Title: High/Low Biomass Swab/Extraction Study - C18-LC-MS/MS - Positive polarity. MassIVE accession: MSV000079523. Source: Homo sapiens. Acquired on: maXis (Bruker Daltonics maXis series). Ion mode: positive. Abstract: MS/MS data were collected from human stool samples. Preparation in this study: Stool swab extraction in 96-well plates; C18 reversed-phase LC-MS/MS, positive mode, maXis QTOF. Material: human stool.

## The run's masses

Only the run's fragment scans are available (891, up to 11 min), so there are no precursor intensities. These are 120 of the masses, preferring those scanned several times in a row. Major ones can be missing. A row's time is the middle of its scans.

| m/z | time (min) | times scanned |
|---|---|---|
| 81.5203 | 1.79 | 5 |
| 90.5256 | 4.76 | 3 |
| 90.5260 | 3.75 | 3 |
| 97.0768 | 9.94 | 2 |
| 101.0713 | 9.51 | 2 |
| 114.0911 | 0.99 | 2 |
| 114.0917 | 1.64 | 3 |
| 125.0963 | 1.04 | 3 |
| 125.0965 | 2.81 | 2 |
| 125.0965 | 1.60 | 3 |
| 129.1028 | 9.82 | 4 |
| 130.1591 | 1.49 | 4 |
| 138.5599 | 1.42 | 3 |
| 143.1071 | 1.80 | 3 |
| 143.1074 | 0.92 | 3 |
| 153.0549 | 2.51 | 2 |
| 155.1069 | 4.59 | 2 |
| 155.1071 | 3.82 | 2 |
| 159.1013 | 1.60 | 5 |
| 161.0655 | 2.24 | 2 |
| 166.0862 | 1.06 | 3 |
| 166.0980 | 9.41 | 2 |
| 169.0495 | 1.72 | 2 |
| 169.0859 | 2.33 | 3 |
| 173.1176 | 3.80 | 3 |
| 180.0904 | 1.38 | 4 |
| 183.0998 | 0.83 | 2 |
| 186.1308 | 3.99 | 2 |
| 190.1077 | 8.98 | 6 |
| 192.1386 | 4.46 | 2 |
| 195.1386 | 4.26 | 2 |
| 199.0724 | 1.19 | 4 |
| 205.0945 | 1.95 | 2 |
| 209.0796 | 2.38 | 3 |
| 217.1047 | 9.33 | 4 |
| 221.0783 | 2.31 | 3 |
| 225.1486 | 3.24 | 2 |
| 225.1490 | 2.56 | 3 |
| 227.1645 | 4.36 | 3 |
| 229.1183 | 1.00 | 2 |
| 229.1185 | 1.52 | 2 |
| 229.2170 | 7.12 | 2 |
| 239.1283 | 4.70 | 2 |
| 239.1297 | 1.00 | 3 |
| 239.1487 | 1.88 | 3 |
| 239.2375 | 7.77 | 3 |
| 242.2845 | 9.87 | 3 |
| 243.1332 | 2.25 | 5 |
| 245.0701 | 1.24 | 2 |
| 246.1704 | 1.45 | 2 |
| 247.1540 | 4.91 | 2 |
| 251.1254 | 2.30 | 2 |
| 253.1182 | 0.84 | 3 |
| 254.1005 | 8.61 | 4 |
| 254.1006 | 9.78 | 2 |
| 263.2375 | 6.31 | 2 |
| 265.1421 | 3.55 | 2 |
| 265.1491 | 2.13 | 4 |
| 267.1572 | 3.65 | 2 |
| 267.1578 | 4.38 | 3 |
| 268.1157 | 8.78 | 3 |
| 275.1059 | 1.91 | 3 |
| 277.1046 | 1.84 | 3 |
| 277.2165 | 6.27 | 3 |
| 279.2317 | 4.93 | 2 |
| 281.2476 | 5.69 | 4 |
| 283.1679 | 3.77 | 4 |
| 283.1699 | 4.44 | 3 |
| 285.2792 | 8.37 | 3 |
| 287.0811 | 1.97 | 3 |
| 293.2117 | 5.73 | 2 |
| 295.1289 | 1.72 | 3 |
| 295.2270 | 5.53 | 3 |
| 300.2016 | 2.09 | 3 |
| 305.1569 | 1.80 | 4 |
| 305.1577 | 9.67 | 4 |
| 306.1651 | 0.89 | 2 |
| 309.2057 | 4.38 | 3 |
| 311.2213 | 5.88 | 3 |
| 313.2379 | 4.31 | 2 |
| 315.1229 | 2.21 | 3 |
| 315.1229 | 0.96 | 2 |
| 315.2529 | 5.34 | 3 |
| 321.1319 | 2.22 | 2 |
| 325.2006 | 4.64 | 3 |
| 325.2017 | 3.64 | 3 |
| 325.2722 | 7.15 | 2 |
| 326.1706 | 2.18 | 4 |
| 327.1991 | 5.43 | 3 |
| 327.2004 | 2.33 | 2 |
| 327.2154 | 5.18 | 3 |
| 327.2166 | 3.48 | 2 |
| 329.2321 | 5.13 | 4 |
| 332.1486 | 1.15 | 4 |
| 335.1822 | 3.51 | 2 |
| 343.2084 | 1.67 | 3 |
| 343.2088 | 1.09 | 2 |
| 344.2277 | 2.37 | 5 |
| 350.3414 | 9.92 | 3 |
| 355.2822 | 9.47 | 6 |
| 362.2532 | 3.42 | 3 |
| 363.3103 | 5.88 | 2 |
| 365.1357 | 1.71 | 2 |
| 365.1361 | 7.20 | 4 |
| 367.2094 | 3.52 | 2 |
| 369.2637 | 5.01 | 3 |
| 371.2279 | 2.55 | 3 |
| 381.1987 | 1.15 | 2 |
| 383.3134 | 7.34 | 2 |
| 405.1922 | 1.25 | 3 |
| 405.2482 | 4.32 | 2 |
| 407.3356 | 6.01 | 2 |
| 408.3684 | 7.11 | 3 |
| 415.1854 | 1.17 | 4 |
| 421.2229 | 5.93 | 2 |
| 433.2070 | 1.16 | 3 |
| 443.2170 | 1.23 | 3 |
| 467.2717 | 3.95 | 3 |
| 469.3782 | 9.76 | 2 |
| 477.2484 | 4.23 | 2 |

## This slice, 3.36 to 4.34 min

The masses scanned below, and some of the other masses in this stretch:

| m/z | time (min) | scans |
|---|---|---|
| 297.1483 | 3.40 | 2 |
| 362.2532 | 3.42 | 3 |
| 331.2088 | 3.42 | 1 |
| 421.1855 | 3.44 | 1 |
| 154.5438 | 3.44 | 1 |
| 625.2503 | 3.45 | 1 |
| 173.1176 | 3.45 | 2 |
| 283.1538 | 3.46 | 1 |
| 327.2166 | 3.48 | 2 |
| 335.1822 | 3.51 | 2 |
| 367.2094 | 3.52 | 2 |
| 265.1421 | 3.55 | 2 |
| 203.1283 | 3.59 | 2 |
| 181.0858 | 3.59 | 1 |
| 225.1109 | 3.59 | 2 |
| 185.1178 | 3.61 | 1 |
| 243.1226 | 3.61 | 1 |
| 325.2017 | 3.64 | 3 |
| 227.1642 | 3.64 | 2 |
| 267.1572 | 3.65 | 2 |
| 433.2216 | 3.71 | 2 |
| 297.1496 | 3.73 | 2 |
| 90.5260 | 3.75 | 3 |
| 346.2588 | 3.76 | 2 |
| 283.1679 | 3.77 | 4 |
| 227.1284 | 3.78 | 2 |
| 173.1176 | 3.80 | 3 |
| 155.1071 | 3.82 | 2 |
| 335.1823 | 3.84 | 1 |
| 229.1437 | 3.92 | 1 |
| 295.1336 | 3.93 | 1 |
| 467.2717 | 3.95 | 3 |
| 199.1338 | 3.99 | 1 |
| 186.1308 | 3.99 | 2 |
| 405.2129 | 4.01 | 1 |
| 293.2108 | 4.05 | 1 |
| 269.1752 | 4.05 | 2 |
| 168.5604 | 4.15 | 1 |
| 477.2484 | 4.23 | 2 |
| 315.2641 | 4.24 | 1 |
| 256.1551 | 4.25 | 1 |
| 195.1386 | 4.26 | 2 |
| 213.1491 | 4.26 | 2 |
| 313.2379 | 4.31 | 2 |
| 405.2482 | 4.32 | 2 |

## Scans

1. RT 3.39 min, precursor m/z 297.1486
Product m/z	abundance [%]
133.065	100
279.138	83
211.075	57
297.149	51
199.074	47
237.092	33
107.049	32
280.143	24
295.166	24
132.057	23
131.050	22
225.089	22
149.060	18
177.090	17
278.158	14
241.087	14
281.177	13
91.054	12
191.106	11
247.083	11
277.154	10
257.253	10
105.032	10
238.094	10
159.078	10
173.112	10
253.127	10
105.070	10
Likely formula C19H20O3 ([M+H]+, ion C19H21O3+). Estimated probability 0.78.
Annotated peaks:
  m/z 297.149 precursor
  m/z 279.138 C19H19O2+ (H2O lost)
  m/z 241.087 C15H13O3+ (C4H8 lost)
  m/z 237.092 C16H13O2+ (C3H8O lost)
  m/z 225.089 C15H13O2+ (C4H8O lost)
  m/z 211.075 C14H11O2+ (C5H10O lost)
  m/z 199.074 C13H11O2+ (C6H10O lost)
  m/z 191.106 C12H15O2+
  m/z 177.090 C11H13O2+
  m/z 149.060 C9H9O2+
  m/z 133.065 C9H9O+
  m/z 131.050 C9H7O+
  m/z 107.049 C7H7O+
  m/z 105.070 C8H9+
  m/z 91.054 C7H7+

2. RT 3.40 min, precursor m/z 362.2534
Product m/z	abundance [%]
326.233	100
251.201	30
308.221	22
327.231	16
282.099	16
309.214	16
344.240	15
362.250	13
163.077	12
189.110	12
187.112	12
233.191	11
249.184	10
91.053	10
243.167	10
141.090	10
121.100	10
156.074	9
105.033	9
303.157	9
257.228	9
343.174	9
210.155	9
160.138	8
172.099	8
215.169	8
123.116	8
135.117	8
Tentative composition C18H36NO6+. Estimated probability 0.54.
Annotated peaks:
  m/z 362.250 precursor
  m/z 326.233 C18H32NO4+ (2 H2O lost)
  m/z 308.221 C18H30NO3+ (3 H2O lost)
  m/z 251.201 C16H27O2+
  m/z 249.184 C16H25O2+
  m/z 233.191 C16H25O+
  m/z 187.112 C13H15O+
  m/z 141.090 C8H13O2+
  m/z 135.117 C10H15+
  m/z 123.116 C9H15+
  m/z 105.033 C7H5O+
  m/z 91.053 C7H7+

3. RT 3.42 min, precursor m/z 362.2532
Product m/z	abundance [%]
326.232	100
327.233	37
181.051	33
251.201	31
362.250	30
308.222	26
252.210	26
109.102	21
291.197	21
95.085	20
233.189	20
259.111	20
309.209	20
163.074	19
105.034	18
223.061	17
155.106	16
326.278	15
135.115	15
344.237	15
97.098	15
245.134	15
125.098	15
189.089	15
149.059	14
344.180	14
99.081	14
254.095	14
Losses from the precursor: HCl to 326.278, 2 H2O to 326.232, 3 H2O to 308.222. By mass alone: 109.102 C8H13+.

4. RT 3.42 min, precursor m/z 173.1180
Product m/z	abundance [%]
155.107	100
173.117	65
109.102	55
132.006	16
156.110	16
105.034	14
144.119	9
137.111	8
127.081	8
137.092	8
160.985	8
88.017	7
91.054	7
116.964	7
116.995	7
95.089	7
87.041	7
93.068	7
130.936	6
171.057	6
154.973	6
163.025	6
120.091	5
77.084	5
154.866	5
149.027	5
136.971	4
Likely formula C9H16O3 ([M+H]+, ion C9H17O3+). Estimated probability 0.89.
Annotated peaks:
  m/z 173.117 precursor
  m/z 155.107 C9H15O2+ (H2O lost)
  m/z 109.102 C8H13+ (CH2O2 + H2O lost)
  m/z 91.054 C7H7+

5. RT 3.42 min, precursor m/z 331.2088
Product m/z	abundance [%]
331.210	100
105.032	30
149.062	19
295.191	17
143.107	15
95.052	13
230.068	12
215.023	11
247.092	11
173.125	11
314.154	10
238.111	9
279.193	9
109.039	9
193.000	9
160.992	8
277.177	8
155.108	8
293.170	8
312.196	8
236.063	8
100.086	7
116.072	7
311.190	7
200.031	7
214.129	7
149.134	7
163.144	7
Losses from the precursor: 3 H2O to 277.177. By mass alone: 155.108 C9H15O2+, 149.134 C11H17+, 116.072 C5H10NO2+, 100.086 C4H10N3+.

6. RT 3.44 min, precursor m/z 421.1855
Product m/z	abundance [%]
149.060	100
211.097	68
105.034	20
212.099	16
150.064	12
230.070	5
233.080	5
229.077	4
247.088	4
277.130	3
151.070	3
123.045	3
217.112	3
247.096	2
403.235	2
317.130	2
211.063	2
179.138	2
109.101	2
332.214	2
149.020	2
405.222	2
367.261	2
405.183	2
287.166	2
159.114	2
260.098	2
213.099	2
The ion is C22H29O8+. Estimated probability 1.00. Likely class: Benzene and substituted derivatives.
Annotated peaks:
  m/z 233.080 C13H13O4+
  m/z 211.097 C11H15O4+
  m/z 149.060 C9H9O2+
  m/z 105.034 C7H5O+

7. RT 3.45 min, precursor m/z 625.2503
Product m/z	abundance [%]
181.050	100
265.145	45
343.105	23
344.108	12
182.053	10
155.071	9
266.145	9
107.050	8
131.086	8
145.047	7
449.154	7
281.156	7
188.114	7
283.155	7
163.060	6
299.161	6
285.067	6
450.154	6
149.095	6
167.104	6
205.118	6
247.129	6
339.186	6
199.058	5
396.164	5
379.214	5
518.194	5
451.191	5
Tentative composition C30H41O14+. Estimated probability 0.80.
Chance of each structure for C30H40O14 [M+H]+:
  COc1cc(C(=O)OCC2OC(OC3CC4(C)COC(C)(C3)C4(O)C=CC(C)=CC(=O)O)C(O)C(O)C2O)cc(OC)c1O 0.37
  other 0.63
Annotated peaks:
  m/z 379.214 C21H31O6+
  m/z 343.105 C15H19O9+
  m/z 283.155 C15H23O5+
  m/z 281.156 C19H21O2+
  m/z 265.145 C15H21O4+
  m/z 181.050 C9H9O4+
  m/z 163.060 C6H11O5+
  m/z 155.071 C8H11O3+
  m/z 149.095 C10H13O+
  m/z 131.086 C10H11+
  m/z 107.050 C7H7O+

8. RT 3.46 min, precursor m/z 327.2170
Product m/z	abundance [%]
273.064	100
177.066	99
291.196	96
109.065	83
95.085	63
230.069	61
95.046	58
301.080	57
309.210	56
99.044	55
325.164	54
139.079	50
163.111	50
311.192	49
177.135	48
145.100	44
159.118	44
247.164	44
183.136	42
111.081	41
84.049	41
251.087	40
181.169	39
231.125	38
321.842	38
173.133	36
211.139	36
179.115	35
Tentative composition C18H31O5+. A better scan would help confirm this. Some main peaks are unassigned, so the spectrum may be mixed.

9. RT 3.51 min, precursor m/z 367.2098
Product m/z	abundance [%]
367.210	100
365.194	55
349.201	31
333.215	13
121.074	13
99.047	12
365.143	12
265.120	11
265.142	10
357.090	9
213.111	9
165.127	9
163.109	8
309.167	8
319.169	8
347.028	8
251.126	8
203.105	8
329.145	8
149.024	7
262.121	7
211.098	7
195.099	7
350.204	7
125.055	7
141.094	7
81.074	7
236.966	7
Losses from the precursor: H2O to 349.201.

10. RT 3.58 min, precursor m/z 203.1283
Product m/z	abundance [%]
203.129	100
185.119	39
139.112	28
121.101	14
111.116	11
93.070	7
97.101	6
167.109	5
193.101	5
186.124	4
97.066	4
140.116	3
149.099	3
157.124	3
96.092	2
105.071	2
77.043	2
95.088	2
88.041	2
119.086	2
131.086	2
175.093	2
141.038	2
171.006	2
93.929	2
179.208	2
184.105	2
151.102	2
Likely formula C10H18O4 ([M+H]+, ion C10H19O4+). Estimated probability 0.95. Likely class: Fatty Acyls.
Chance of each structure for C10H18O4 [M+H]+:
  Sebacic acid, O=C(O)CCCCCCCCC(=O)O 0.48
  other 0.52
Annotated peaks:
  m/z 203.129 precursor
  m/z 185.119 C10H17O3+ (H2O lost)
  m/z 157.124 C9H17O2+ (CH2O2 lost)
  m/z 139.112 C9H15O+ (CH2O2 + H2O lost)
  m/z 131.086 C10H11+
  m/z 121.101 C9H13+
  m/z 119.086 C9H11+
  m/z 111.116 C8H15+ (C2H4O4 lost)
  m/z 105.071 C8H9+
  m/z 97.101 C7H13+
  m/z 97.066 C6H9O+
  m/z 93.070 C7H9+

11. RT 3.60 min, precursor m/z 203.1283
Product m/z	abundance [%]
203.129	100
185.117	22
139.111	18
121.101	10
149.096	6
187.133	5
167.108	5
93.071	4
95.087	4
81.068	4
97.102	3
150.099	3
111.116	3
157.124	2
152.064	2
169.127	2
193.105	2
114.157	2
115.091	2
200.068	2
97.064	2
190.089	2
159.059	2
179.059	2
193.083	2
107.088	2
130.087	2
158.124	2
Likely formula C10H18O4 ([M+H]+, ion C10H19O4+). Estimated probability 0.95. Likely class: Fatty Acyls.
Chance of each structure for C10H18O4 [M+H]+:
  Sebacic acid, O=C(O)CCCCCCCCC(=O)O 0.48
  other 0.52
Annotated peaks:
  m/z 203.129 precursor
  m/z 185.117 C10H17O3+ (H2O lost)
  m/z 167.108 C10H15O2+ (2 H2O lost)
  m/z 149.096 C10H13O+ (3 H2O lost)
  m/z 139.111 C9H15O+ (CH2O2 + H2O lost)
  m/z 121.101 C9H13+
  m/z 111.116 C8H15+ (C2H4O4 lost)
  m/z 97.102 C7H13+
  m/z 97.064 C6H9O+
  m/z 93.071 C7H9+

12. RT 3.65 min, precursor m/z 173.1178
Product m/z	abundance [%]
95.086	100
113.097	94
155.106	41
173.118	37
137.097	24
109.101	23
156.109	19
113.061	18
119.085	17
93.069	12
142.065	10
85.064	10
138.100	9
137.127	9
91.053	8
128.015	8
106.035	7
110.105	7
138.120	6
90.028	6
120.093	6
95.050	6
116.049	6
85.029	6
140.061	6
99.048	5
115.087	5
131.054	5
The ion is C9H17O3+. Estimated probability 1.00.
Annotated peaks:
  m/z 173.118 precursor
  m/z 155.106 C9H15O2+ (H2O lost)
  m/z 137.097 C9H13O+ (2 H2O lost)
  m/z 119.085 C9H11+ (3 H2O lost)
  m/z 113.097 C7H13O+ (C2H4O2 lost)
  m/z 113.061 C6H9O2+ (C3H8O lost)
  m/z 109.101 C8H13+ (CH2O2 + H2O lost)
  m/z 95.086 C7H11+ (C2H6O3 lost)
  m/z 95.050 C6H7O+
  m/z 93.069 C7H9+
  m/z 91.053 C7H7+
  m/z 85.064 C5H9O+ (C4H8O2 lost)
  m/z 85.029 C4H5O2+ (C5H12O lost)

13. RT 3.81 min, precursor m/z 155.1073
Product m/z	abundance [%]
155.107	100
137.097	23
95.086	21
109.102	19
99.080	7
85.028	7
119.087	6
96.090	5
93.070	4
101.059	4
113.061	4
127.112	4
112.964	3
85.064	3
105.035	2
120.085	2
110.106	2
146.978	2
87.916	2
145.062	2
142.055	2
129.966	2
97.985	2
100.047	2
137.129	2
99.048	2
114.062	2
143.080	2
The ion is C9H15O2+. Estimated probability 1.00.
Annotated peaks:
  m/z 155.107 precursor
  m/z 137.097 C9H13O+ (H2O lost)
  m/z 127.112 C8H15O+ (CO lost)
  m/z 113.061 C6H9O2+ (C3H6 lost)
  m/z 109.102 C8H13+ (CH2O2 lost)
  m/z 101.059 C5H9O2+ (C4H6 lost)
  m/z 99.080 C6H11O+ (C3H4O lost)
  m/z 95.086 C7H11+ (C2H4O2 lost)
  m/z 93.070 C7H9+ (C2H6O2 lost)
  m/z 85.064 C5H9O+ (C4H6O lost)
  m/z 85.028 C4H5O2+ (C5H10 lost)

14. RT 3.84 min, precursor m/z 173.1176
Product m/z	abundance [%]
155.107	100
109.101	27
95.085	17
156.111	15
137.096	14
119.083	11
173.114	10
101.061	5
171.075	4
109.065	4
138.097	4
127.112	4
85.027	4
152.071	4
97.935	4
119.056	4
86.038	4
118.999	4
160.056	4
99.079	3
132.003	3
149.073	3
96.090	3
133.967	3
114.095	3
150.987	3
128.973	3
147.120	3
Likely formula C9H16O3 ([M+H]+, ion C9H17O3+). Estimated probability 0.93.
Chance of each structure for C9H16O3 [M+H]+:
  4-oxononanoic acid, CCCCCC(=O)CCC(=O)O 0.20
  6-(2-hydroxybutyl)oxan-2-one, CCC(O)CC1CCCC(=O)O1 0.06
  other 0.74
Annotated peaks:
  m/z 155.107 C9H15O2+ (H2O lost)
  m/z 137.096 C9H13O+ (2 H2O lost)
  m/z 127.112 C8H15O+ (CH2O2 lost)
  m/z 109.101 C8H13+ (CH2O2 + H2O lost)
  m/z 109.065 C7H9O+
  m/z 101.061 C5H9O2+ (C4H8O lost)
  m/z 95.085 C7H11+ (C2H6O3 lost)

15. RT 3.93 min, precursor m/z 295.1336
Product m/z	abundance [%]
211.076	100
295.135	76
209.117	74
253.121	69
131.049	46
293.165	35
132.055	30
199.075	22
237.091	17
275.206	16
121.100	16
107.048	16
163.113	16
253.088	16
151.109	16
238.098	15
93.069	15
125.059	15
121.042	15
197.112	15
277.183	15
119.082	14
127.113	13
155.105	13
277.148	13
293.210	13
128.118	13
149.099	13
Tentative composition C19H19O3+.

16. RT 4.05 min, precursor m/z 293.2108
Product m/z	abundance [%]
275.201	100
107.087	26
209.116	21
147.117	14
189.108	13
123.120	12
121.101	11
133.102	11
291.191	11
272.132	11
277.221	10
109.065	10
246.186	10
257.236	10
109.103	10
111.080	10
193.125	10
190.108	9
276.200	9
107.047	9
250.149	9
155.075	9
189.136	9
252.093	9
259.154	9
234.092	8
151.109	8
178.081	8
The ion is C18H29O3+. Estimated probability 0.96.
Annotated peaks:
  m/z 275.201 C18H27O2+ (H2O lost)
  m/z 209.116 C12H17O3+ (C6H12 lost)
  m/z 147.117 C11H15+
  m/z 133.102 C10H13+
  m/z 121.101 C9H13+
  m/z 111.080 C7H11O+
  m/z 109.065 C7H9O+
  m/z 107.087 C8H11+

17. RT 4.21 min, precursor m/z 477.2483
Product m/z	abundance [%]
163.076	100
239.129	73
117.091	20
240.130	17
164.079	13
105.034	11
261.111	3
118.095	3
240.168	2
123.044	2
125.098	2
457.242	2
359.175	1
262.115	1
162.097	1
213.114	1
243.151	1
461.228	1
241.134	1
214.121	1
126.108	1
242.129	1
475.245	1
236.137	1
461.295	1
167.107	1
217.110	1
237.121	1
The ion is C26H37O8+. Estimated probability 0.99. Likely class: Benzene and substituted derivatives.
Annotated peaks:
  m/z 239.129 C13H19O4+
  m/z 163.076 C10H11O2+
  m/z 117.091 C6H13O2+
  m/z 105.034 C7H5O+

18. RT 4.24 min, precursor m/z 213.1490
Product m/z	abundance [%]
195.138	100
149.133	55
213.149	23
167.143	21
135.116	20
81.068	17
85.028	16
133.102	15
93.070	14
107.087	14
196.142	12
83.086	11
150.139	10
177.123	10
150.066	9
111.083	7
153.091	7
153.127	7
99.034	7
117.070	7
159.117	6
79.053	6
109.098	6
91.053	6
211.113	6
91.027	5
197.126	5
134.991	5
Likely formula C12H20O3 ([M+H]+, ion C12H21O3+). Estimated probability 0.79.
Chance of each structure:
  Dodecanedioic acid, O=C(O)CCCCCCCCCCC(=O)O as [M+H-H2O]+ 0.17
  oxacyclotridecane-2,9-dione, O=C1CCCCCCC(=O)OCCCC1 as [M+H]+ 0.05
  other 0.78
Annotated peaks:
  m/z 213.149 precursor
  m/z 195.138 C12H19O2+ (H2O lost)
  m/z 167.143 C11H19O+ (CH2O2 lost)
  m/z 159.117 C12H15+ (3 H2O lost)
  m/z 153.127 C10H17O+ (C2H4O2 lost)
  m/z 153.091 C9H13O2+ (C3H8O lost)
  m/z 149.133 C11H17+ (CH2O2 + H2O lost)
  m/z 135.116 C10H15+ (C2H6O3 lost)
  m/z 133.102 C10H13+
  m/z 117.070 C9H9+
  m/z 107.087 C8H11+
  m/z 93.070 C7H9+
  m/z 91.053 C7H7+
  m/z 85.028 C4H5O2+
  m/z 83.086 C6H11+

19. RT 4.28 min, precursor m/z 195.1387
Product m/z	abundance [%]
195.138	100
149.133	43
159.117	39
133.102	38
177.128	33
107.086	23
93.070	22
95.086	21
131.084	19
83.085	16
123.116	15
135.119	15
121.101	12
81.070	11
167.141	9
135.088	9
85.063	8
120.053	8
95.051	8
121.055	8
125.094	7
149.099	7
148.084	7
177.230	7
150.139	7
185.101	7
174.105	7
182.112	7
Elutes with scan 18, and together they fit one molecule, C12H20O3, as [M+H]+ there and [M+H-H2O]+ here. That would make the ion C12H19O2+.
Annotated peaks:
  m/z 195.138 precursor
  m/z 177.128 C12H17O+ (H2O lost)
  m/z 159.117 C12H15+ (2 H2O lost)
  m/z 149.133 C11H17+ (CH2O2 lost)
  m/z 133.102 C10H13+ (C2H6O2 lost)
  m/z 123.116 C9H15+ (C3H4O2 lost)
  m/z 121.101 C9H13+ (C3H6O2 lost)
  m/z 107.086 C8H11+ (C4H8O2 lost)
  m/z 95.086 C7H11+
  m/z 93.070 C7H9+
  m/z 85.063 C5H9O+
  m/z 83.085 C6H11+
  m/z 81.070 C6H9+

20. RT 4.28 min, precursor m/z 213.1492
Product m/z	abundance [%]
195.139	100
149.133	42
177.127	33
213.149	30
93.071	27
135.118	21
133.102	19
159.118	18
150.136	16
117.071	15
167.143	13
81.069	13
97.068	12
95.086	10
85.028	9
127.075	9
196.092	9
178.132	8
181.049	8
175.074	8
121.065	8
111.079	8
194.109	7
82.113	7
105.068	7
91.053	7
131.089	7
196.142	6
The ion is C12H21O3+. Estimated probability 1.00.
Annotated peaks:
  m/z 213.149 precursor
  m/z 195.139 C12H19O2+ (H2O lost)
  m/z 177.127 C12H17O+ (2 H2O lost)
  m/z 167.143 C11H19O+ (CH2O2 lost)
  m/z 159.118 C12H15+ (3 H2O lost)
  m/z 149.133 C11H17+ (CH2O2 + H2O lost)
  m/z 135.118 C10H15+ (C2H6O3 lost)
  m/z 133.102 C10H13+
  m/z 127.075 C7H11O2+ (C5H10O lost)
  m/z 117.071 C9H9+
  m/z 111.079 C7H11O+
  m/z 95.086 C7H11+
  m/z 93.071 C7H9+
  m/z 91.053 C7H7+
  m/z 85.028 C4H5O2+
  m/z 81.069 C6H9+

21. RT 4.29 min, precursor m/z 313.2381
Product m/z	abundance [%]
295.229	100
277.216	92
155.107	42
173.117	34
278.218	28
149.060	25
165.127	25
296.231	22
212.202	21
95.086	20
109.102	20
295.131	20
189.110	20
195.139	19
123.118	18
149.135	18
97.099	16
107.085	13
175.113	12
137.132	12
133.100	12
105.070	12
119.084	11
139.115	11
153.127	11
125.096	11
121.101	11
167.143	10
The ion is C18H33O4+. Estimated probability 0.98.
Annotated peaks:
  m/z 295.229 C18H31O3+ (H2O lost)
  m/z 277.216 C18H29O2+ (2 H2O lost)
  m/z 195.139 C12H19O2+
  m/z 173.117 C9H17O3+
  m/z 167.143 C11H19O+
  m/z 165.127 C11H17O+
  m/z 155.107 C9H15O2+
  m/z 153.127 C10H17O+
  m/z 149.060 C9H9O2+
  m/z 137.132 C10H17+
  m/z 133.100 C10H13+
  m/z 125.096 C8H13O+
  m/z 123.118 C9H15+
  m/z 121.101 C9H13+
  m/z 119.084 C9H11+
  m/z 109.102 C8H13+
  m/z 107.085 C8H11+
  m/z 105.070 C8H9+
  m/z 95.086 C7H11+

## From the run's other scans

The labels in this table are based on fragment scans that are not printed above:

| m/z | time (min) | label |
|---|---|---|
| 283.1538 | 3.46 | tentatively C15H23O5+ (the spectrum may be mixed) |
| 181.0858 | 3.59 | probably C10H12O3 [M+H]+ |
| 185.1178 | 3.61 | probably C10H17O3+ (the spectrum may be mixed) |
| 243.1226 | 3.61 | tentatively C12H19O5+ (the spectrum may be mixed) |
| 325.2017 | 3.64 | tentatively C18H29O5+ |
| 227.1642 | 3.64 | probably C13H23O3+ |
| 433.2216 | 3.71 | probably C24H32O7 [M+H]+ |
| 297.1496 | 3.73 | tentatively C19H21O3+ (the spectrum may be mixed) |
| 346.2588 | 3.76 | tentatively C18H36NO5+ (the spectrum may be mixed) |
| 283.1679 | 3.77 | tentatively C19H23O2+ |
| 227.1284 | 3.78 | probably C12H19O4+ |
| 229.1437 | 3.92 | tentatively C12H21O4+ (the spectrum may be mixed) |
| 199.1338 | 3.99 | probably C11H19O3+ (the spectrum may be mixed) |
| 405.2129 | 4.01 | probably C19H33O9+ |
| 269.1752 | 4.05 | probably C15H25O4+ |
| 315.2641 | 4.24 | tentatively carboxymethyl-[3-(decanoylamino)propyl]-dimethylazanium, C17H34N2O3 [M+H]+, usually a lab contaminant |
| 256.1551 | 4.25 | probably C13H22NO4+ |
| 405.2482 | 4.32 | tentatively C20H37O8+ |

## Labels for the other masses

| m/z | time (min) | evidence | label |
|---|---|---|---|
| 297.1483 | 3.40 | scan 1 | probably C19H20O3 [M+H]+ |
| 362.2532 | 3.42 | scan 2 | tentatively C18H36NO6+ |
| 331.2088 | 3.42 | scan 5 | not assigned |
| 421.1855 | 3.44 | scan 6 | C22H29O8+ |
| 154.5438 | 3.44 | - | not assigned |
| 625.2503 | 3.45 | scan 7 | tentatively C30H41O14+ |
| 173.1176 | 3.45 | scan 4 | probably C9H16O3 [M+H]+ |
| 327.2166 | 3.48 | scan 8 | tentatively C18H31O5+ (the spectrum may be mixed) |
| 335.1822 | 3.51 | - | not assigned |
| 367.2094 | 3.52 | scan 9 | not assigned |
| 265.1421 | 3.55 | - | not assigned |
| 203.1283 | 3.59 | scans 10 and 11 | probably C10H18O4 [M+H]+ |
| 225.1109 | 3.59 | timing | probably [M+Na]+ of the molecule that gives 203.1283 (C10H18O4) |
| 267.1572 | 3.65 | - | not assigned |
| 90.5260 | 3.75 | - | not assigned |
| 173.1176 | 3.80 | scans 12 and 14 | probably C9H16O3 [M+H]+ |
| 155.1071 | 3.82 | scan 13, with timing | probably [M+H-H2O]+ of the molecule that gives 173.1176 (C9H16O3) |
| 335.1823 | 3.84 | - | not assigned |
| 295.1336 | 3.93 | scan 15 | tentatively C19H19O3+ |
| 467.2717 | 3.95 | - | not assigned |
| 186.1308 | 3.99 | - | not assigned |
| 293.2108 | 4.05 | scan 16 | C18H29O3+ |
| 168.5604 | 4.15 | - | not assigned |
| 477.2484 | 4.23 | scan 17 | C26H37O8+ |
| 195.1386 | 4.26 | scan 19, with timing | probably [M+H-H2O]+ of the molecule that gives 213.1491 (C12H20O3) |
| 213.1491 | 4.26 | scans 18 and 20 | probably C12H20O3 [M+H]+ |
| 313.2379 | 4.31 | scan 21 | C18H33O4+ |

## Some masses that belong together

- At 3.59 min, 2 masses probably come from one molecule, C10H18O4: 203.1283 [M+H]+ and 225.1109 [M+Na]+.
- At 3.80 min, 2 masses probably come from one molecule, C9H16O3: 173.1176 [M+H]+ and 155.1071 [M+H-H2O]+.
- At 4.26 min, 2 masses probably come from one molecule, C12H20O3: 213.1491 [M+H]+ and 195.1386 [M+H-H2O]+.